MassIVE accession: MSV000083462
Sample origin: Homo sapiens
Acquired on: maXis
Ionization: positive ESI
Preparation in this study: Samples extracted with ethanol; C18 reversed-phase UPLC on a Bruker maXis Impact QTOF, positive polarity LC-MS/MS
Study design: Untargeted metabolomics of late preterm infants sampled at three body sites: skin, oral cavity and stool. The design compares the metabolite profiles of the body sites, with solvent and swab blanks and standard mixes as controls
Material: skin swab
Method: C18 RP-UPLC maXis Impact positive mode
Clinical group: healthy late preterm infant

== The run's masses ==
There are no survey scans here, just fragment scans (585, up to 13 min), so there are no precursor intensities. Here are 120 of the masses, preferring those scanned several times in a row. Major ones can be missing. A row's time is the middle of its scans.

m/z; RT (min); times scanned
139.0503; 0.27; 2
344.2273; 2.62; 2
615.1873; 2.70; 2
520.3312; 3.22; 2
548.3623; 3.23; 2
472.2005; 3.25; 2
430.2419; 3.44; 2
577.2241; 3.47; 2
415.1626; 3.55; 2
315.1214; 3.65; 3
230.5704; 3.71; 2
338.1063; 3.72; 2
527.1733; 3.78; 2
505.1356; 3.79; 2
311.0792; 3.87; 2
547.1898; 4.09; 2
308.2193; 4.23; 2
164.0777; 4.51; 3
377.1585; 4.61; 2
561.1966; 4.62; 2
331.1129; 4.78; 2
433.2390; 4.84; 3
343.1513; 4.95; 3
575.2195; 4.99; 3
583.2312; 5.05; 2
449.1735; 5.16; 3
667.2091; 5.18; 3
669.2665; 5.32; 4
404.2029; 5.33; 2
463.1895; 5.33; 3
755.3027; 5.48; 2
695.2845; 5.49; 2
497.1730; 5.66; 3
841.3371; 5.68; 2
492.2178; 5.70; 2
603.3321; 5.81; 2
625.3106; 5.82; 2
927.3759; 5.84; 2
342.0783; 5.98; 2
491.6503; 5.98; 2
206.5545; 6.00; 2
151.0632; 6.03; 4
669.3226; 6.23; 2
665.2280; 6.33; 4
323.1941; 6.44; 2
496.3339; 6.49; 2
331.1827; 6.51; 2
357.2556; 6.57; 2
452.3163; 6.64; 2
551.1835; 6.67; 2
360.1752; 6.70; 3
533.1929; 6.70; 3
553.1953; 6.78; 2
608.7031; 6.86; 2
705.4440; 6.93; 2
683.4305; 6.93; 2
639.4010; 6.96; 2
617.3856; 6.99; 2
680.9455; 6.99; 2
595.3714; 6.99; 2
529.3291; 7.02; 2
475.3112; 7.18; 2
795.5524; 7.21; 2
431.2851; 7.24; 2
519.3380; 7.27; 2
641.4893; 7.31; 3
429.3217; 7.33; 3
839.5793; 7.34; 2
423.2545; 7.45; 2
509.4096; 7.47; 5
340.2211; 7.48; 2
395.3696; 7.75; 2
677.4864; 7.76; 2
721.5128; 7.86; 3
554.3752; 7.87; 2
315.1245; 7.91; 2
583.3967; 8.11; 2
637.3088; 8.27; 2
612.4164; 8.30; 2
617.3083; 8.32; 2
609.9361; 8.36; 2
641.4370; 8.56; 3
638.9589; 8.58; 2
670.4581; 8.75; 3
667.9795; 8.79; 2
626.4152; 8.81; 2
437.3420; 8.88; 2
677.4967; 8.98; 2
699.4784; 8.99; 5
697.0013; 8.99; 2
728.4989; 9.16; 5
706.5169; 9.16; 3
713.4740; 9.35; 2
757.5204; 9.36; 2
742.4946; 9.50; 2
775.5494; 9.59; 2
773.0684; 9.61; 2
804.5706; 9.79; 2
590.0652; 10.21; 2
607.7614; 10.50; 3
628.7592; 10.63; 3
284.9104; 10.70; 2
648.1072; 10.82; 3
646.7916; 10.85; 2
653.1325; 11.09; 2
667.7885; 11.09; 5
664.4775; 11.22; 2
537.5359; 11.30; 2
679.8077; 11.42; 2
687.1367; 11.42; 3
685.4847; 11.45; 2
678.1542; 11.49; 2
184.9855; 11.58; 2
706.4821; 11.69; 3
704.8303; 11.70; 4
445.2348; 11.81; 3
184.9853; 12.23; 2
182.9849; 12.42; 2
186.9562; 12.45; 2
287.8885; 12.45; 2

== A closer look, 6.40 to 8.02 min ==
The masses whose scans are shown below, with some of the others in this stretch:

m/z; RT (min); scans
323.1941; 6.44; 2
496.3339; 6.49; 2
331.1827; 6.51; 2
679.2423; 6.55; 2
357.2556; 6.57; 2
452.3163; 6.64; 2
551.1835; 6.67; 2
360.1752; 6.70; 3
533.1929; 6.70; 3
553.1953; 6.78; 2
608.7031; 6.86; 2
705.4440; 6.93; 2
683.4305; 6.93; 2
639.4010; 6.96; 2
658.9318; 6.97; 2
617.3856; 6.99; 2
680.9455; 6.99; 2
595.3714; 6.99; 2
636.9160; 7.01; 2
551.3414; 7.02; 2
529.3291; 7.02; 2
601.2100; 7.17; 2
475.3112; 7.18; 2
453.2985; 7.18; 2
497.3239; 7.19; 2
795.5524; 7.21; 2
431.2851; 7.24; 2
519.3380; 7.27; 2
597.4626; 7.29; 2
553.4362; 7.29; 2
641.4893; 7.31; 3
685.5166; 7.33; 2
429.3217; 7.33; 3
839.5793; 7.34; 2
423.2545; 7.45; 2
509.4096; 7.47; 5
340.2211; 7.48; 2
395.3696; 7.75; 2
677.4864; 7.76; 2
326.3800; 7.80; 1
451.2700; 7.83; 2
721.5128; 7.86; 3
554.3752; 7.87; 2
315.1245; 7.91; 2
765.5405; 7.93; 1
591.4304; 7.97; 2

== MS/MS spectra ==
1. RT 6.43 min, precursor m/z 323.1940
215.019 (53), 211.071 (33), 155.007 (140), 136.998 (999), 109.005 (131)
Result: Tentative formulas, best first: C17H27N2O4+ 0.14.

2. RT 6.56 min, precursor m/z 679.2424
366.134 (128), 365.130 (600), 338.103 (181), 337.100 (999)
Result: Tentative formulas, best first: C29H43O18+ 0.31; C36H39O13+ 0.17.

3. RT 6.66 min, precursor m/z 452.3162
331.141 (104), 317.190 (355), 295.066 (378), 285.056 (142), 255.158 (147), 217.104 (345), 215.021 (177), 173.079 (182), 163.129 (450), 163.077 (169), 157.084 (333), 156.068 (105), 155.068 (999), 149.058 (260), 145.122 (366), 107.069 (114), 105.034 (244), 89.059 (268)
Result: By mass alone: 107.069 C4H11O3+, 89.059 C4H9O2+.

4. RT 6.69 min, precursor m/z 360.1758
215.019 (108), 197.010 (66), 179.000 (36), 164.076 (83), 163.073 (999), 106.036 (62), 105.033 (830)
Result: The ion is C20H26NO5+. Much of the strong signal is not assigned to this ion.

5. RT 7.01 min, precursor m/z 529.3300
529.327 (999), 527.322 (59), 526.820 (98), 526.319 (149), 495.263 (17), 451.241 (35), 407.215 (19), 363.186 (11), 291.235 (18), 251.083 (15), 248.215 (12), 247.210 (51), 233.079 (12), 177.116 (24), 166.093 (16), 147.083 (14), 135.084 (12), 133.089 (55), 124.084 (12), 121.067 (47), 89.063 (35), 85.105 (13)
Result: Tentative composition C26H51NaO7P+. Another ion of the same compound would help confirm this.

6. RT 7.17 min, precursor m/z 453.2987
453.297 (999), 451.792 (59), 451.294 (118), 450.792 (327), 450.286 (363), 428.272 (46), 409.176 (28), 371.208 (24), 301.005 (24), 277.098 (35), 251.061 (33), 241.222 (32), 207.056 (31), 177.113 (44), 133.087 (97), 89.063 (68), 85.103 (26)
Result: Tentative composition C27H42NaO4+. Another ion of the same compound would help confirm this.

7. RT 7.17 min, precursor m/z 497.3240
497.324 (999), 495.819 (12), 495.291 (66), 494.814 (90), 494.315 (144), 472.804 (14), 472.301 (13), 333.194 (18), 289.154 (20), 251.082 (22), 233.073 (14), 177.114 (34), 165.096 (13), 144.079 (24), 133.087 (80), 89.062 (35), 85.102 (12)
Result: By mass alone: 89.062 C4H9O2+, 85.102 C6H13+.

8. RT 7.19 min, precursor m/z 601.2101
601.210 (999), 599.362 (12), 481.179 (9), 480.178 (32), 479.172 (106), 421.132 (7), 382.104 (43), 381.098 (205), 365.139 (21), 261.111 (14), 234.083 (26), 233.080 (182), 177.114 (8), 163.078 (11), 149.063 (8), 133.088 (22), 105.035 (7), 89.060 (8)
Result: Tentative formulas, best first: C22H37N2O17+ 0.09.

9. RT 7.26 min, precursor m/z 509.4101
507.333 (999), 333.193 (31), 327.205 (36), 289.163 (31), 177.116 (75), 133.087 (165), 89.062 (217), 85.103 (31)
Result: Tentative composition C27H57O8+. A better scan would help confirm this. Much of the strong signal is not assigned to this ion.

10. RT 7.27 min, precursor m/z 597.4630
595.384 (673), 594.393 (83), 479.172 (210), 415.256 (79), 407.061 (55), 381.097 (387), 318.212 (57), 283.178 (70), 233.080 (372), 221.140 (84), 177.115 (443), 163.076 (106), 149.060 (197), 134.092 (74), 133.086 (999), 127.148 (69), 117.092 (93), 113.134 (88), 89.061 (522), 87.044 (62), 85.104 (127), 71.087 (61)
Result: Tentative composition C31H65O10+. A better scan would help confirm this.

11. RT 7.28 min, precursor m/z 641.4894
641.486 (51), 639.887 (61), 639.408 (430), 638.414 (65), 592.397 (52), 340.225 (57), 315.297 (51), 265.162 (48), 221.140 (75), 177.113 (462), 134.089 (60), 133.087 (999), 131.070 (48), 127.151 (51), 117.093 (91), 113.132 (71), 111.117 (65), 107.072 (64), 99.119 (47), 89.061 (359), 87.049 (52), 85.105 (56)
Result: C33H69O11+; most likely C33H68O11 as [M+H]+. No structure assigned. Confidence 0.84. Likely class: Organooxygen compounds. A better scan would help confirm this.
Possible structures for C33H68O11 [M+H]+ (probability):
  C13-Alcohol-10-ethoxylate, CCCCCCCCCCCCCOCCOCCOCCOCCOCCOCCOCCOCCOCCOCCO: 0.27
  none of these: 0.73
Annotated peaks:
  641.486: C33H69O11+ (precursor)
  265.162: C12H25O6+
  221.140: C10H21O5+
  177.113: C8H17O4+
  133.087: C6H13O3+
  131.070: C6H11O3+
  117.093: C6H13O2+
  113.132: C8H17+
  111.117: C8H15+
  107.072: C4H11O3+
  99.119: C7H15+
  89.061: C4H9O2+

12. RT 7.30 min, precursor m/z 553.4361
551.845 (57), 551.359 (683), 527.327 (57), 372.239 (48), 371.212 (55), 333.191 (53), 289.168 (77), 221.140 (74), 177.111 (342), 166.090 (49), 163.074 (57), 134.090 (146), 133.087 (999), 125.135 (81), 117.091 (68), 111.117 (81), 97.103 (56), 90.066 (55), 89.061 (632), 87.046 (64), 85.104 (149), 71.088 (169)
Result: C29H61O9+; most likely C29H60O9 as [M+H]+. No structure assigned. Confidence 0.87. Likely class: Organooxygen compounds. A better scan would help confirm this.
Possible structures for C29H60O9 [M+H]+ (probability):
  CCCCCCCCCCCCCOCCOCCOCCOCCOCCOCCOCCOCCO: 0.19
  none of these: 0.81
Annotated peaks:
  289.168: C14H25O6+
  221.140: C10H21O5+
  177.111: C8H17O4+
  163.074: C10H11O2+
  133.087: C6H13O3+
  117.091: C6H13O2+
  111.117: C8H15+
  97.103: C7H13+
  89.061: C4H9O2+

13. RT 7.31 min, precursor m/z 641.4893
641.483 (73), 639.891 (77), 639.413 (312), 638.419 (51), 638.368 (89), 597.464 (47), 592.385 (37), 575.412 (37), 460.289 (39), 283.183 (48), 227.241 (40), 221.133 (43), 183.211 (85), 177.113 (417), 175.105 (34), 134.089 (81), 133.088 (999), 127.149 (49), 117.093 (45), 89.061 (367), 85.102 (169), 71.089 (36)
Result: C33H69O11+; most likely C33H68O11 as [M+H]+. No structure assigned. Confidence 0.85. Likely class: Organooxygen compounds. A better scan would help confirm this.
Possible structures for C33H68O11 [M+H]+ (probability):
  C13-Alcohol-10-ethoxylate, CCCCCCCCCCCCCOCCOCCOCCOCCOCCOCCOCCOCCOCCOCCO: 0.27
  none of these: 0.73
Annotated peaks:
  641.483: C33H69O11+ (precursor)
  597.464: C31H65O10+
  221.133: C17H17+
  183.211: C13H27+
  177.113: C8H17O4+
  133.088: C6H13O3+
  127.149: C9H19+
  89.061: C4H9O2+
  85.102: C6H13+

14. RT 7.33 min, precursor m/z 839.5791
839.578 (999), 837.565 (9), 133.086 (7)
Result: Tentative composition C41H84NaO15+. A better scan would help confirm this.

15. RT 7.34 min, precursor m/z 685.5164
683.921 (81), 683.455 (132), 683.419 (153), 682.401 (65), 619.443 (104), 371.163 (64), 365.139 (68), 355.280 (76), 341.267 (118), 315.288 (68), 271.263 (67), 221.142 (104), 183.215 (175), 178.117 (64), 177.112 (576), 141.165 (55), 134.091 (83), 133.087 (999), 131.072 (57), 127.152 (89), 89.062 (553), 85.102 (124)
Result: C35H73O12+; most likely C35H72O12 as [M+H]+. No structure assigned. Confidence 0.86. Likely class: Organooxygen compounds.
Possible structures for C35H72O12 [M+H]+ (probability):
  CCCCCCCCCCCCCOCCOCCOCCOCCOCCOCCOCCOCCOCCOCCOCCO: 0.42
  CC(C)CCCCCCCCCCOCCOCCOCCOCCOCCOCCOCCOCCOCCOCCOCCO: 0.05
  none of these: 0.53
Annotated peaks:
  619.443: C33H63O10+
  341.267: C20H37O4+
  315.288: C19H39O3+
  271.263: C17H35O2+
  177.112: C8H17O4+
  141.165: C10H21+
  133.087: C6H13O3+
  89.062: C4H9O2+
  85.102: C6H13+

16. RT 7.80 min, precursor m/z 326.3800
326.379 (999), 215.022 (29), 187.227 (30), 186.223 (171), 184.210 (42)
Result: [M]+ of C22H48N; probably Didecyl-dimethylammonium, CCCCCCCCCC[N+](C)(C)CCCCCCCCCC or a near isomer. Confidence 0.83. Likely class: Organonitrogen compounds.
Possible structures for C22H48N [M]+ (probability):
  Didecyl-dimethylammonium, CCCCCCCCCC[N+](C)(C)CCCCCCCCCC: 0.50
  decyl-dimethyl-(8-methylnonyl)azanium, CCCCCCCCCC[N+](C)(C)CCCCCCCC(C)C: 0.04
  none of these: 0.46
Annotated peaks:
  326.379: C22H48N+ (precursor)
  186.223: C12H28N+

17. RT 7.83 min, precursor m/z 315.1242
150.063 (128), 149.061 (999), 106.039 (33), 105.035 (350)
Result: [M+H]+ of C18H18O5; probably Diethylene glycol dibenzoate, O=C(OCCOCCOC(=O)c1ccccc1)c1ccccc1 or a near isomer. Confidence 0.89.
Possible structures for C18H18O5 [M+H]+ (probability):
  Diethylene glycol dibenzoate, O=C(OCCOCCOC(=O)c1ccccc1)c1ccccc1: 0.45
  none of these: 0.55
Annotated peaks:
  149.061: C9H9O2+
  105.035: C7H5O+

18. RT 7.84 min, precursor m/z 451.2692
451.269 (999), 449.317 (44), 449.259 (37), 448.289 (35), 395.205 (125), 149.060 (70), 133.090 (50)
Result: C23H40NaO7+; most likely C23H40O7 as [M+Na]+. No structure assigned. Another ion of the same compound would help confirm this. Confidence 0.76.
Annotated peaks:
  451.269: C23H40NaO7+ (precursor)
  395.205: C19H32NaO7+
  149.060: C9H9O2+

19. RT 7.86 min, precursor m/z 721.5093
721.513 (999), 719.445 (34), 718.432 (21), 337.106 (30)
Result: Tentative composition C36H74NaO12+. Another ion of the same compound would help confirm this.

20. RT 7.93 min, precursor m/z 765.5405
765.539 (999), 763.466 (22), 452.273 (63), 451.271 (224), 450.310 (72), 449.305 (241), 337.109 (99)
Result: Tentative composition C42H79NaO8P+. Another ion of the same compound would help confirm this.

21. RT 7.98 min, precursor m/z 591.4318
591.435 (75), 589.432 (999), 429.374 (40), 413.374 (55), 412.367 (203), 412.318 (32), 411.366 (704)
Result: The ion is C35H59O7+. A better scan would help confirm this.

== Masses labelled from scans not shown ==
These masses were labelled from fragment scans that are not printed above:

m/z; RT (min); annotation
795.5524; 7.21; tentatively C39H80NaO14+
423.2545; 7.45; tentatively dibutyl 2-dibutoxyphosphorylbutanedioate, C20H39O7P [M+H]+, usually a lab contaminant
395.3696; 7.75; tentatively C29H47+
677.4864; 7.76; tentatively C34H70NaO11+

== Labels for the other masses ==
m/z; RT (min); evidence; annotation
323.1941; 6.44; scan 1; unknown
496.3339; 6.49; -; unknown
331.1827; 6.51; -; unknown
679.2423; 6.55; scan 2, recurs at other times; unknown (perhaps background, or a peak's tail)
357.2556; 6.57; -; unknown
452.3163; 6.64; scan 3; unknown
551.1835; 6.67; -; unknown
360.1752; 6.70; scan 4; probably C20H26NO5+ (the spectrum may be mixed)
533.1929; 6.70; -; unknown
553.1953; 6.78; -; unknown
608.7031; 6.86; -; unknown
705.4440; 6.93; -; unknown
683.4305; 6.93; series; likely an ethoxylated polymer, in a series 44.026 Da apart in neutral mass
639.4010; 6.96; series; likely an ethoxylated polymer, in a series 44.026 Da apart in neutral mass
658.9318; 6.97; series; likely an ethoxylated polymer, in a series 44.026 Da apart in neutral mass
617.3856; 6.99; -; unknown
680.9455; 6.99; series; likely an ethoxylated polymer, in a series 44.026 Da apart in neutral mass
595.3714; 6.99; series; likely an ethoxylated polymer, in a series 44.026 Da apart in neutral mass
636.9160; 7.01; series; likely an ethoxylated polymer, in a series 44.026 Da apart in neutral mass
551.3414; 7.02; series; likely an ethoxylated polymer, in a series 44.026 Da apart in neutral mass
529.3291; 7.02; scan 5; tentatively C26H51NaO7P+
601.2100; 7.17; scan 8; unknown
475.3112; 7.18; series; likely an ethoxylated polymer, in a series 44.026 Da apart in neutral mass
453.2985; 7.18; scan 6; tentatively C27H42NaO4+, in a PEG-type series, so probably a contaminant
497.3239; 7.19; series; likely an ethoxylated polymer, in a series 44.026 Da apart in neutral mass
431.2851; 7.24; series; likely an ethoxylated polymer, in a series 44.026 Da apart in neutral mass
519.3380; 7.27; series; likely an ethoxylated polymer, in a series 44.026 Da apart in neutral mass
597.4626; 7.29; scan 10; tentatively C31H65O10+, in a PEG-type series, so probably a contaminant
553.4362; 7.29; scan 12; probably C29H60O9 [M+H]+, in a PEG-type series, so probably a contaminant
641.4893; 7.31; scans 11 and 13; probably C33H68O11 [M+H]+, in a PEG-type series, so probably a contaminant
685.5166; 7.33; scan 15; probably C35H72O12 [M+H]+, in a PEG-type series, so probably a contaminant
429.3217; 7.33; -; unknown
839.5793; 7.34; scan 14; tentatively C41H84NaO15+
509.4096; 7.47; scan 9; tentatively C27H57O8+ (the spectrum may be mixed), in a PEG-type series, so probably a contaminant
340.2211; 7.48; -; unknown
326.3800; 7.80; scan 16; likely Didecyl-dimethylammonium or an isomer, C22H48N [M]+, usually a lab contaminant
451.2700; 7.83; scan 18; probably C23H40O7 [M+Na]+
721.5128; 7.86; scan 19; tentatively C36H74NaO12+
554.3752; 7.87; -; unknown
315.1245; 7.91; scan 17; likely Diethylene glycol dibenzoate or an isomer, C18H18O5 [M+H]+, usually a lab contaminant
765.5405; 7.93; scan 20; tentatively C42H79NaO8P+
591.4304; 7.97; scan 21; probably C35H59O7+